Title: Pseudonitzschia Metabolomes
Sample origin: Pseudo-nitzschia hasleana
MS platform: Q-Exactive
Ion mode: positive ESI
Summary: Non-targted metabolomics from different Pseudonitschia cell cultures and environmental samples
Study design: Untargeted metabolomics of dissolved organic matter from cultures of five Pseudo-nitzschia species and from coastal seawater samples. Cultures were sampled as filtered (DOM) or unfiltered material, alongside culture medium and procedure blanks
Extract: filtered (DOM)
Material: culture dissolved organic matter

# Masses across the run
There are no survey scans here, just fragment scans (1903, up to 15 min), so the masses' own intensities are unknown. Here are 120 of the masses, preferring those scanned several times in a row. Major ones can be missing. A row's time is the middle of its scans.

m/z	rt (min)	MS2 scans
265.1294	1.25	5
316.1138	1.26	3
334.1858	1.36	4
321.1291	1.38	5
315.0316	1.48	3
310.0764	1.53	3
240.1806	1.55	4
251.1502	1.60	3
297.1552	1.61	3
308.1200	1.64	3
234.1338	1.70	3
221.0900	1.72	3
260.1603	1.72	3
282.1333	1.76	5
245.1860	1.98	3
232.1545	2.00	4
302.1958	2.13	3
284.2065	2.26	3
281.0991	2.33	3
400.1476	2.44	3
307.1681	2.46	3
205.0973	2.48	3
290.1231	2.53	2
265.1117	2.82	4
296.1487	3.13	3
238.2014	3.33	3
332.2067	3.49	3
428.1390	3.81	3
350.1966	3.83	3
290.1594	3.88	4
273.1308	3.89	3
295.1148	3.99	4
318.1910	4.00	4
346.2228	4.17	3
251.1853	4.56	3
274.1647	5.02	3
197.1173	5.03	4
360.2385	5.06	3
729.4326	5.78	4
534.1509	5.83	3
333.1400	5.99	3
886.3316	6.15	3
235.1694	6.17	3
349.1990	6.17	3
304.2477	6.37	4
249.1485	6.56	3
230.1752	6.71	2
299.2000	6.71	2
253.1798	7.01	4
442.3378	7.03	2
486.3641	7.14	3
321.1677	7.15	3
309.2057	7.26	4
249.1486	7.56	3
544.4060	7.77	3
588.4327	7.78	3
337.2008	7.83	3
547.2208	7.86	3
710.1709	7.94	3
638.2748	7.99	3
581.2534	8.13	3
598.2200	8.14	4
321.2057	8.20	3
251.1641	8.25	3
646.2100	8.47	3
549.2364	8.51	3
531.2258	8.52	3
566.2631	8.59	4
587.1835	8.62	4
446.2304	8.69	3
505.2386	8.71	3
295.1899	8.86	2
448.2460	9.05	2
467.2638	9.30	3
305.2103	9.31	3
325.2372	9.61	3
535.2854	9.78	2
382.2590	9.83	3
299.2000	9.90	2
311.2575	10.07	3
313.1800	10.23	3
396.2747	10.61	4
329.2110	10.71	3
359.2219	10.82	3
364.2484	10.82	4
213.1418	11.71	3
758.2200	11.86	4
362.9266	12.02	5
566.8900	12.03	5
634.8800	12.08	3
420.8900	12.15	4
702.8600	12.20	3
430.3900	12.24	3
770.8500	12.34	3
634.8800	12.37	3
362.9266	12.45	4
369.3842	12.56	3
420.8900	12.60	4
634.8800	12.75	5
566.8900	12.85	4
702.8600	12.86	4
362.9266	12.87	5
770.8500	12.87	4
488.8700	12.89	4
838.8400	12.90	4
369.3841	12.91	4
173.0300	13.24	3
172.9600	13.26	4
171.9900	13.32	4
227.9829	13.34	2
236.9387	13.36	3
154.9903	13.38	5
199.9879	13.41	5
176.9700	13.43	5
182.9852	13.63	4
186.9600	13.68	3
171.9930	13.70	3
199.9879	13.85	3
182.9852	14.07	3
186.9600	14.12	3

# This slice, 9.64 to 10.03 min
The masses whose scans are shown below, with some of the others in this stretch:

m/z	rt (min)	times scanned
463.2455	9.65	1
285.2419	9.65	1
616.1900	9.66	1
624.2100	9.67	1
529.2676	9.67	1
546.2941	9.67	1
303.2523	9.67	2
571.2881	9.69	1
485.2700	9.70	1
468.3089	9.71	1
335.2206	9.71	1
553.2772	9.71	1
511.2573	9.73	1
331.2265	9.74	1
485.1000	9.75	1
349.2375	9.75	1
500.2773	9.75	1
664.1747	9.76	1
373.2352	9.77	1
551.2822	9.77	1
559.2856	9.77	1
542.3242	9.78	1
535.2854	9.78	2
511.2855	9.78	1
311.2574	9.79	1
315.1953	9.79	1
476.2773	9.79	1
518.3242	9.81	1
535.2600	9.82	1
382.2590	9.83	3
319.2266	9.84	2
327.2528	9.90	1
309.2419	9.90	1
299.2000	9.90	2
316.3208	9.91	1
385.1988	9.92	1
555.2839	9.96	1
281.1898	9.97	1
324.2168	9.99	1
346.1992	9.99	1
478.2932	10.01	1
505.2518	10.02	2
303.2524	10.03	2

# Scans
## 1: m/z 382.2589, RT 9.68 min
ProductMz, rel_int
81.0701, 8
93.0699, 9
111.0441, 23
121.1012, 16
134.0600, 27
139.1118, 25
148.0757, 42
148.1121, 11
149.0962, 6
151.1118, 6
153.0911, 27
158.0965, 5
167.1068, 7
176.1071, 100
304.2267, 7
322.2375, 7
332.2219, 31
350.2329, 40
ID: The ion is C21H36NO5+. Confidence 0.99.
Peak assignments: 81.0701 = C6H9+ | 93.0699 = C7H9+ | 111.0441 = C6H7O2+ | 121.1012 = C9H13+ | 134.0600 = C8H8NO+ | 139.1118 = C9H15O+ | 148.0757 = C9H10NO+ | 148.1121 = C10H14N+ | 149.0962 = C10H13O+ | 151.1118 = C10H15O+ | 153.0911 = C9H13O2+ | 158.0965 = C11H12N+ | 167.1068 = C10H15O2+ | 176.1071 = C11H14NO+ | 304.2267 = C19H30NO2+ loss of C2H6O3 | 322.2375 = C19H32NO3+ loss of C2H4O2 | 332.2219 = C20H30NO3+ | 350.2329 = C20H32NO4+ loss of CH4O

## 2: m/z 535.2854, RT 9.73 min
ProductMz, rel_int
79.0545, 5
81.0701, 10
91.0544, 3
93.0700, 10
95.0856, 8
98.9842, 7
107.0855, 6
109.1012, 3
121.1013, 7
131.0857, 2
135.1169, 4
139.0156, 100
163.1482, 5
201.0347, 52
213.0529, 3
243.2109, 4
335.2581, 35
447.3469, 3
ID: By mass alone: 121.1013 C9H13+, 107.0855 C8H11+, 95.0856 C7H11+, 93.0700 C7H9+, 81.0701 C6H9+, 79.0545 C6H7+. Ranked ion formulas (unconfirmed): C26H48O7PS+ 0.10. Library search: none.

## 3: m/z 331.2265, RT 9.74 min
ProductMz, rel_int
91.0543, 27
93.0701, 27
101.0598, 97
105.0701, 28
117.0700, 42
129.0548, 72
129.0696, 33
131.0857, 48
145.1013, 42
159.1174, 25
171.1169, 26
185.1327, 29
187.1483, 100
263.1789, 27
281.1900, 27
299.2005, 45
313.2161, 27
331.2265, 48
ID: The ion is C21H31O3+. Confidence 1.00.
Peak assignments: 91.0543 = C7H7+ | 93.0701 = C7H9+ | 101.0598 = C5H9O2+ | 105.0701 = C8H9+ | 117.0700 = C9H9+ | 129.0548 = C6H9O3+ | 129.0696 = C10H9+ | 131.0857 = C10H11+ | 145.1013 = C11H13+ | 159.1174 = C12H15+ | 171.1169 = C13H15+ | 185.1327 = C14H17+ | 187.1483 = C14H19+ | 263.1789 = C20H23+ | 281.1900 = C20H25O+ | 299.2005 = C20H27O2+ loss of CH4O | 313.2161 = C21H29O2+ loss of H2O | 331.2265 = C21H31O3+ (precursor)

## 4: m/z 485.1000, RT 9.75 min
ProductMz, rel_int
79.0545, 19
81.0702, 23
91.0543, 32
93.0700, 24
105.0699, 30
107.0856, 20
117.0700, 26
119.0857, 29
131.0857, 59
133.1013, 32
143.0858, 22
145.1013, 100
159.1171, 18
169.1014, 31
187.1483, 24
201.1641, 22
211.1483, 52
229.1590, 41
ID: By mass alone: 169.1014 C13H13+, 159.1171 C12H15+, 145.1013 C11H13+, 143.0858 C11H11+, 133.1013 C10H13+, 131.0857 C10H11+, 119.0857 C9H11+, 117.0700 C9H9+, 107.0856 C8H11+, 105.0699 C8H9+, 93.0700 C7H9+, 91.0543 C7H7+, 81.0702 C6H9+, 79.0545 C6H7+. Ranked ion formulas (unconfirmed): C24H22O9P+ 0.19. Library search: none.

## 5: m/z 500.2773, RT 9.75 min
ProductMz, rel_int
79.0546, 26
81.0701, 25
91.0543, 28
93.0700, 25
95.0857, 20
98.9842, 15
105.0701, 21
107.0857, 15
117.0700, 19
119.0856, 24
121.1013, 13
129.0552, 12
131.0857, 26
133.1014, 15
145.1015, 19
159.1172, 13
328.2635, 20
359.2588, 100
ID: Level 3: LPE 20:5 | C25H42NO7P | [M+H]+.
Peak assignments: 79.0546 = C6H7+ | 81.0701 = C6H9+ | 91.0543 = C7H7+ | 93.0700 = C7H9+ | 95.0857 = C7H11+ | 98.9842 = H4O4P+ | 105.0701 = C8H9+ | 107.0857 = C8H11+ | 117.0700 = C9H9+ | 119.0856 = C9H11+ | 121.1013 = C9H13+ | 129.0552 = C6H9O3+ | 131.0857 = C10H11+ | 133.1014 = C10H13+ | 145.1015 = C11H13+ | 159.1172 = C12H15+ | 328.2635 = C22H34NO+ | 359.2588 = C23H35O3+

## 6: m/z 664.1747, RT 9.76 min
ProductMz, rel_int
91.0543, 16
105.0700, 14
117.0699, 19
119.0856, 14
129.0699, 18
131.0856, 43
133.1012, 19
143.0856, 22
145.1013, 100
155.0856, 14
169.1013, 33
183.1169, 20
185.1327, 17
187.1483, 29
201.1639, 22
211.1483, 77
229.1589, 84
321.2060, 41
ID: By mass alone: 169.1013 C13H13+, 155.0856 C12H11+, 145.1013 C11H13+, 143.0856 C11H11+, 133.1012 C10H13+, 131.0856 C10H11+, 129.0699 C10H9+, 119.0856 C9H11+, 117.0699 C9H9+, 105.0700 C8H9+, 91.0543 C7H7+. No confident formula. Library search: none.

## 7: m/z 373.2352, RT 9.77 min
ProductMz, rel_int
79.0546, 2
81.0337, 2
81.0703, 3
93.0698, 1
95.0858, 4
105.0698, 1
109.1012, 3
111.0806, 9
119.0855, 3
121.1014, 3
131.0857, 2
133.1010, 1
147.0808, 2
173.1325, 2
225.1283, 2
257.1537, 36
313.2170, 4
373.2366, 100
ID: Ion formula probably C21H34NaO4+. This ion alone may not settle the call.

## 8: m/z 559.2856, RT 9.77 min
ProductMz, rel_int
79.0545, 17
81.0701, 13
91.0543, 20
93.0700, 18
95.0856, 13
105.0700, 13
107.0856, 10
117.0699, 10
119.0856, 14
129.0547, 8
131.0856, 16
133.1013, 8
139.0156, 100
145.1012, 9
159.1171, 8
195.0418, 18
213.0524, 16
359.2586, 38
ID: Ion formula probably C28H48O7PS+. Confidence 0.85.
Peak assignments: 79.0545 = C6H7+ | 81.0701 = C6H9+ | 91.0543 = C7H7+ | 93.0700 = C7H9+ | 95.0856 = C7H11+ | 105.0700 = C8H9+ | 107.0856 = C8H11+ | 117.0699 = C9H9+ | 119.0856 = C9H11+ | 129.0547 = C6H9O3+ | 131.0856 = C10H11+ | 133.1013 = C10H13+ | 139.0156 = C3H8O4P+ | 145.1012 = C11H13+ | 159.1171 = C12H15+ | 195.0418 = C6H12O5P+ | 213.0524 = C6H14O6P+ | 359.2586 = C23H35O3+

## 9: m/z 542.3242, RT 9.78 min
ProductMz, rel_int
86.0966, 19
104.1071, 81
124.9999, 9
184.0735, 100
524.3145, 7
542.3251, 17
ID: Fragments are those of a lysophosphatidylcholine. Mass fits LPC 20:5, C28H48NO7P, as [M+H]+.
Peak assignments: 86.0966 = C5H12N+ | 104.1071 = C5H14NO+ | 124.9999 = C2H6O4P+ | 184.0735 = C5H15NO4P+ | 524.3145 = C28H47NO6P+ loss of H2O | 542.3251 = C28H49NO7P+ (precursor)

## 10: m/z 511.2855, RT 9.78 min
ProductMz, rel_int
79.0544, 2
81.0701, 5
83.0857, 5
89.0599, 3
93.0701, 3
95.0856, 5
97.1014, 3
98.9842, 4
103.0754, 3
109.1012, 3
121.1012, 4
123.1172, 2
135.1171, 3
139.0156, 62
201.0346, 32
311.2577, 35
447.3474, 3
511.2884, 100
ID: By mass alone: 135.1171 C10H15+, 121.1012 C9H13+, 95.0856 C7H11+, 83.0857 C6H11+, 81.0701 C6H9+. No confident formula. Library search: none.

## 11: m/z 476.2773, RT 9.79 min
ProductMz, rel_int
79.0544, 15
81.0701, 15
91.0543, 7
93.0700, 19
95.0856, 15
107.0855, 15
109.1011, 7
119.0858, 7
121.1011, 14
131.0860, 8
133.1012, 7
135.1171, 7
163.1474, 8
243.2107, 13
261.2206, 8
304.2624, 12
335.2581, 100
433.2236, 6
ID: [M+H]+ of LPE 18:3, C23H42NO7P (rule-based lipid annotation).
Peak assignments: 79.0544 = C6H7+ | 81.0701 = C6H9+ | 91.0543 = C7H7+ | 93.0700 = C7H9+ | 95.0856 = C7H11+ | 107.0855 = C8H11+ | 109.1011 = C8H13+ | 119.0858 = C9H11+ | 121.1011 = C9H13+ | 131.0860 = C10H11+ | 133.1012 = C10H13+ | 135.1171 = C10H15+ | 163.1474 = C12H19+ | 243.2107 = C18H27+ | 261.2206 = C18H29O+ | 335.2581 = C21H35O3+

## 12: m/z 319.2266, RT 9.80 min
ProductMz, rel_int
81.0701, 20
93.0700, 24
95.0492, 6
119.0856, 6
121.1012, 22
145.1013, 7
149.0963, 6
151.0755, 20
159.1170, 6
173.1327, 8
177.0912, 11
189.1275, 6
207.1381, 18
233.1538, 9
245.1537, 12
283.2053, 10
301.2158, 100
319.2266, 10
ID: Level 3: related to the [M+H]+ ion of 8-[3-oxo-2-[(E)-pent-2-enyl]cyclopenten-1-yl]octanoic acid, CCC=CCC1=C(CCCCCCCC(=O)O)CCC1=O, with +C2H2 (+26.0157 Da). 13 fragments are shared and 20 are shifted. Formula C20H30O3, [M+H]+. Treat the relationship as a lead only.
Peak assignments: 81.0701 = C6H9+ | 93.0700 = C7H9+ | 95.0492 = C6H7O+ | 119.0856 = C9H11+ | 121.1012 = C9H13+ | 145.1013 = C11H13+ | 149.0963 = C10H13O+ | 159.1170 = C12H15+ | 173.1327 = C13H17+ | 189.1275 = C13H17O+ | 233.1538 = C15H21O2+ loss of C5H10O | 245.1537 = C16H21O2+ loss of C4H10O | 283.2053 = C20H27O+ loss of 2 H2O | 301.2158 = C20H29O2+ loss of H2O | 319.2266 = C20H31O3+ (precursor)

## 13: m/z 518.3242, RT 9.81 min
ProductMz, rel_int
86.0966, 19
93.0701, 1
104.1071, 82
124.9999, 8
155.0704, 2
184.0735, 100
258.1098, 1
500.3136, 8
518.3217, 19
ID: Level 3: LPC 18:3 | C26H48NO7P | [M+H]+.
Peak assignments: 86.0966 = C5H12N+ | 104.1071 = C5H14NO+ | 124.9999 = C2H6O4P+ | 184.0735 = C5H15NO4P+ | 500.3136 = C26H47NO6P+ loss of H2O | 518.3217 = C26H49NO7P+ (precursor)

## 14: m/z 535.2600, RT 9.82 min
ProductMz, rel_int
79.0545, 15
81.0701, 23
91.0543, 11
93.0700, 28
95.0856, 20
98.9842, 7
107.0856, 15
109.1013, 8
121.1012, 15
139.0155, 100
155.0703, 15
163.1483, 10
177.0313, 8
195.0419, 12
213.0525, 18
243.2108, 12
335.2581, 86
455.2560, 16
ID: By mass alone: 163.1483 C12H19+, 155.0703 C8H11O3+, 121.1012 C9H13+, 109.1013 C8H13+, 107.0856 C8H11+, 95.0856 C7H11+, 93.0700 C7H9+, 91.0543 C7H7+, 81.0701 C6H9+, 79.0545 C6H7+. Ranked ion formulas (unconfirmed): C29H40N2NaO4S+ 0.09. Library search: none.

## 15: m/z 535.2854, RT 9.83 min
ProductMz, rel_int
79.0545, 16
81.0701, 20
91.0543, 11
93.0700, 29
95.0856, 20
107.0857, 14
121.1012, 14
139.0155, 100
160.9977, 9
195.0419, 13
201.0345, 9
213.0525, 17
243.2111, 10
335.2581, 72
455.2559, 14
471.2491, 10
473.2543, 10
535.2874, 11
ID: By mass alone: 121.1012 C9H13+, 107.0857 C8H11+, 95.0856 C7H11+, 93.0700 C7H9+, 91.0543 C7H7+, 81.0701 C6H9+, 79.0545 C6H7+. No confident formula. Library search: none.

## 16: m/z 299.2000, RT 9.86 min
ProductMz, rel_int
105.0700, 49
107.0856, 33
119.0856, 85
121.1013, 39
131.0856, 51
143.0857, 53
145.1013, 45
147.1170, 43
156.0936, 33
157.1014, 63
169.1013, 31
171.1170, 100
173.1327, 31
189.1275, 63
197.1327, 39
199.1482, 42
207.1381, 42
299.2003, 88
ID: The ion is C20H27O2+. Confidence 1.00.
Peak assignments: 105.0700 = C8H9+ | 107.0856 = C8H11+ | 119.0856 = C9H11+ | 121.1013 = C9H13+ | 131.0856 = C10H11+ | 143.0857 = C11H11+ | 145.1013 = C11H13+ | 147.1170 = C11H15+ | 156.0936 = C12H12+• | 157.1014 = C12H13+ | 169.1013 = C13H13+ | 171.1170 = C13H15+ | 173.1327 = C13H17+ | 189.1275 = C13H17O+ | 197.1327 = C15H17+ | 199.1482 = C15H19+ | 207.1381 = C13H19O2+ loss of C7H8 | 299.2003 = C20H27O2+ (precursor)

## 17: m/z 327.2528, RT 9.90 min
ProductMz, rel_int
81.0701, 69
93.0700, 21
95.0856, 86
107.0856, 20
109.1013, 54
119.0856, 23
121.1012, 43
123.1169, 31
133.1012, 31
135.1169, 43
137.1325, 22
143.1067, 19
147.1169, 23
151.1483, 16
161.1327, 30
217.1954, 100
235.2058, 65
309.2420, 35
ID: Tentatively the lipid MG 16:2 (C19H34O4, [M+H]+). Confidence 0.68.
Peak assignments: 81.0701 = C6H9+ | 93.0700 = C7H9+ | 95.0856 = C7H11+ | 107.0856 = C8H11+ | 109.1013 = C8H13+ | 119.0856 = C9H11+ | 121.1012 = C9H13+ | 123.1169 = C9H15+ | 133.1012 = C10H13+ | 135.1169 = C10H15+ | 137.1325 = C10H17+ | 143.1067 = C8H15O2+ | 147.1169 = C11H15+ | 151.1483 = C11H19+ | 161.1327 = C12H17+ | 217.1954 = C16H25+ | 235.2058 = C16H27O+ loss of C3H8O3 | 309.2420 = C19H33O3+ loss of H2O

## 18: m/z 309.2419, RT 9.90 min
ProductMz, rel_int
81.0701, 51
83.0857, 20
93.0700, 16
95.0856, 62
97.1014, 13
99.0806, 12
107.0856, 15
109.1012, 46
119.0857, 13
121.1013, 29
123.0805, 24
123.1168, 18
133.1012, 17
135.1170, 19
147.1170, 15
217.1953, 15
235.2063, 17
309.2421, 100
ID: Appears at about the same time as scan 17, and together they fit one molecule, C19H34O4, as [M+H]+ there and [M+H-H2O]+ here. Tentatively the lipid MG 16:2 (C19H34O4, [M+H-H2O]+). Confidence 0.58.
Peak assignments: 81.0701 = C6H9+ | 83.0857 = C6H11+ | 93.0700 = C7H9+ | 95.0856 = C7H11+ | 97.1014 = C7H13+ | 99.0806 = C6H11O+ | 107.0856 = C8H11+ | 109.1012 = C8H13+ | 119.0857 = C9H11+ | 121.1013 = C9H13+ | 123.0805 = C8H11O+ | 123.1168 = C9H15+ | 133.1012 = C10H13+ | 135.1170 = C10H15+ | 147.1170 = C11H15+ | 217.1953 = C16H25+ loss of C3H8O3 | 235.2063 = C16H27O+ loss of C3H6O2 | 309.2421 = C19H33O3+ (precursor)

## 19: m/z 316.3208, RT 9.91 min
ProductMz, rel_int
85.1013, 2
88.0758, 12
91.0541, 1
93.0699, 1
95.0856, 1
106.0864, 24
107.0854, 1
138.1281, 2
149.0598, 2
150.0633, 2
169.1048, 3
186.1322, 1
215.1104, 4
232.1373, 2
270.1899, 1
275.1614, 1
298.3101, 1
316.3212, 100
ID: The ion is C19H42NO2+. Confidence 1.00.
Peak assignments: 85.1013 = C6H13+ | 93.0699 = C7H9+ | 298.3101 = C19H40NO+ loss of H2O | 316.3212 = C19H42NO2+ (precursor)

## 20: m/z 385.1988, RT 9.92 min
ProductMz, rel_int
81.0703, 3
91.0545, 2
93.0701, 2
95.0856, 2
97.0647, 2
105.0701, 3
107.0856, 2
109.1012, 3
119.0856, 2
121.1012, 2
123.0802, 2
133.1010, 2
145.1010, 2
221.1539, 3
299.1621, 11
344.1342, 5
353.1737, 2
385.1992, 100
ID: Ion C21H30NaO5+, likely [M+Na]+ of C21H30O5; structure open. Confidence 0.98.
Peak assignments: 81.0703 = C6H9+ | 91.0545 = C7H7+ | 93.0701 = C7H9+ | 95.0856 = C7H11+ | 97.0647 = C6H9O+ | 105.0701 = C8H9+ | 107.0856 = C8H11+ | 109.1012 = C8H13+ | 119.0856 = C9H11+ | 121.1012 = C9H13+ | 123.0802 = C8H11O+ | 133.1010 = C10H13+ | 145.1010 = C11H13+ | 221.1539 = C14H21O2+ | 299.1621 = C17H24NaO3+ loss of C4H6O2 | 353.1737 = C20H26NaO4+ loss of CH4O | 385.1992 = C21H30NaO5+ (precursor)

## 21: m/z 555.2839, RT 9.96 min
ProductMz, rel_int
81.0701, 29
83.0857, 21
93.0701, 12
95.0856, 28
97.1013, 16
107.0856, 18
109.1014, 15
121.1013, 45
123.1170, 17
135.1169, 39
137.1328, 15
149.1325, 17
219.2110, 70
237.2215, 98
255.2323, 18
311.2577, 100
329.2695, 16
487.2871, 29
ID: Ion C25H47O11S+, likely [M+H]+ of C25H46O11S; structure open. Confidence 0.86. Likely class: Glycerolipids.
Peak assignments: 81.0701 = C6H9+ | 83.0857 = C6H11+ | 93.0701 = C7H9+ | 95.0856 = C7H11+ | 97.1013 = C7H13+ | 107.0856 = C8H11+ | 109.1014 = C8H13+ | 121.1013 = C9H13+ | 123.1170 = C9H15+ | 135.1169 = C10H15+ | 137.1328 = C10H17+ | 149.1325 = C11H17+ | 219.2110 = C16H27+ | 237.2215 = C16H29O+ | 255.2323 = C16H31O2+ | 311.2577 = C19H35O3+ | 329.2695 = C19H37O4+

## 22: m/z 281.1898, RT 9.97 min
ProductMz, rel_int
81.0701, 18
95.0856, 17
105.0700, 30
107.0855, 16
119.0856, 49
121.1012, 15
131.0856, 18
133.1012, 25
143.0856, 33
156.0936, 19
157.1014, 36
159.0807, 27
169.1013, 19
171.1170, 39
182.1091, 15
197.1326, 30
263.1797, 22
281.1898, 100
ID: The ion is C20H25O+. Confidence 1.00.
Peak assignments: 81.0701 = C6H9+ | 95.0856 = C7H11+ | 105.0700 = C8H9+ | 107.0855 = C8H11+ | 119.0856 = C9H11+ | 121.1012 = C9H13+ | 131.0856 = C10H11+ | 133.1012 = C10H13+ | 143.0856 = C11H11+ | 156.0936 = C12H12+• | 157.1014 = C12H13+ | 159.0807 = C11H11O+ | 169.1013 = C13H13+ | 171.1170 = C13H15+ | 182.1091 = C14H14+• | 197.1326 = C15H17+ loss of C5H8O | 263.1797 = C20H23+ loss of H2O | 281.1898 = C20H25O+ (precursor)

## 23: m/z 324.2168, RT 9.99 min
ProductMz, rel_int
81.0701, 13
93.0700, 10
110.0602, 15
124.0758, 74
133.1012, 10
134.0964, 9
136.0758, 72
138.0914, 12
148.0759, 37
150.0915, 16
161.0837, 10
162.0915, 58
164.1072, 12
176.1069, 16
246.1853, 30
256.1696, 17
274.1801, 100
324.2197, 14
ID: The ion is C18H30NO4+. Confidence 1.00.
Peak assignments: 81.0701 = C6H9+ | 93.0700 = C7H9+ | 110.0602 = C6H8NO+ | 124.0758 = C7H10NO+ | 133.1012 = C10H13+ | 134.0964 = C9H12N+ | 136.0758 = C8H10NO+ | 138.0914 = C8H12NO+ | 148.0759 = C9H10NO+ | 150.0915 = C9H12NO+ | 161.0837 = C10H11NO+• | 162.0915 = C10H12NO+ | 164.1072 = C10H14NO+ | 176.1069 = C11H14NO+ | 246.1853 = C16H24NO+ loss of C2H6O3 | 256.1696 = C17H22NO+ | 274.1801 = C17H24NO2+ | 324.2197 = C18H30NO4+ (precursor)

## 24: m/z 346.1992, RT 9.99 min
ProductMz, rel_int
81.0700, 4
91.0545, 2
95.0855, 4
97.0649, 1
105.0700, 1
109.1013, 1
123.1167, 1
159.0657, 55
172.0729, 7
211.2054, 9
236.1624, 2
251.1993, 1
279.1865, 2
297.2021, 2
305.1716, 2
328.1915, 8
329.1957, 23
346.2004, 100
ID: Ion formula probably C18H29NNaO4+. Confidence 0.78.
Peak assignments: 81.0700 = C6H9+ | 95.0855 = C7H11+ | 159.0657 = C7H11O4+ | 172.0729 = C9H11NNaO+ | 211.2054 = C14H27O+ | 329.1957 = C18H28NNaO3+• | 346.2004 = C18H29NNaO4+ (precursor)

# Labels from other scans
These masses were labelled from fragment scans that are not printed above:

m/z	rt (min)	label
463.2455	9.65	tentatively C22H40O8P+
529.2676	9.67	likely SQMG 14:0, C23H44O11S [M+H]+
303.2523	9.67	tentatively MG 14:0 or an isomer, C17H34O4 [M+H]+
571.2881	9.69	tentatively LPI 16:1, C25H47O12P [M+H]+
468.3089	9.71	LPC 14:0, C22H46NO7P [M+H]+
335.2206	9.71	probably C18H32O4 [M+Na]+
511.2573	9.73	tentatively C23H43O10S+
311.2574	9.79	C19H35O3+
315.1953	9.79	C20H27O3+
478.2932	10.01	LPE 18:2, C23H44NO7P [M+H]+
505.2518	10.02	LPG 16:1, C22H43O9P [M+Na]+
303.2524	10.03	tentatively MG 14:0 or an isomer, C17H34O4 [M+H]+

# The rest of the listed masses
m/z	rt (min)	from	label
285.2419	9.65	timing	probably [M+H-H2O]+ of the molecule that gives 303.2523 (tentatively MG 14:0 or an isomer)
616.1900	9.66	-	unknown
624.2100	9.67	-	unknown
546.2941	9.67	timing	probably [M+NH4]+ of the molecule that gives 529.2676 (likely SQMG 14:0)
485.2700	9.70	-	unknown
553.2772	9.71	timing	probably [M+H-H2O]+ of the molecule that gives 571.2881 (tentatively LPI 16:1)
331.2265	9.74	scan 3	C21H31O3+
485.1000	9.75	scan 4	unknown
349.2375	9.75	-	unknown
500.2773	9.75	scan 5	LPE 20:5, C25H42NO7P [M+H]+
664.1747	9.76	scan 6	unknown
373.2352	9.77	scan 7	tentatively C21H34NaO4+
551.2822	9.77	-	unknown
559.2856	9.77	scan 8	tentatively C28H48O7PS+
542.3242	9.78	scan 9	LPC 20:5, C28H48NO7P [M+H]+
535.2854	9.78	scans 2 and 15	unknown
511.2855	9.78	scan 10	unknown
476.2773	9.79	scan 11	LPE 18:3, C23H42NO7P [M+H]+
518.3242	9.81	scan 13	LPC 18:3, C26H48NO7P [M+H]+
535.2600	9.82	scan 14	unknown
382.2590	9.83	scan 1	C21H36NO5+
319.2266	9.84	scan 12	probably C20H30O3 [M+H]+
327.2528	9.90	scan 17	tentatively MG 16:2, C19H34O4 [M+H]+
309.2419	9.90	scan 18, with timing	probably [M+H-H2O]+ of the molecule that gives 327.2528 (tentatively MG 16:2)
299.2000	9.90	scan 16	C20H27O2+
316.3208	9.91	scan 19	C19H42NO2+
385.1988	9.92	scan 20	probably C21H30O5 [M+Na]+
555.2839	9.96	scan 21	probably C25H46O11S [M+H]+
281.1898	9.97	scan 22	C20H25O+
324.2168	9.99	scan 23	C18H30NO4+
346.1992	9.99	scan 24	tentatively C18H29NNaO4+

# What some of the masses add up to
- At 9.67 min, 2 masses probably come from one molecule, likely SQMG 14:0 (C23H44O11S): 529.2676 [M+H]+ and 546.2941 [M+NH4]+.
- At 9.67 min, 2 masses probably come from one molecule, tentatively MG 14:0 or an isomer (C17H34O4): 303.2523 [M+H]+ and 285.2419 [M+H-H2O]+.
- At 9.69 min, 2 masses probably come from one molecule, tentatively LPI 16:1 (C25H47O12P): 571.2881 [M+H]+ and 553.2772 [M+H-H2O]+.
- At 9.90 min, 2 masses probably come from one molecule, tentatively MG 16:2 (C19H34O4): 327.2528 [M+H]+ and 309.2419 [M+H-H2O]+.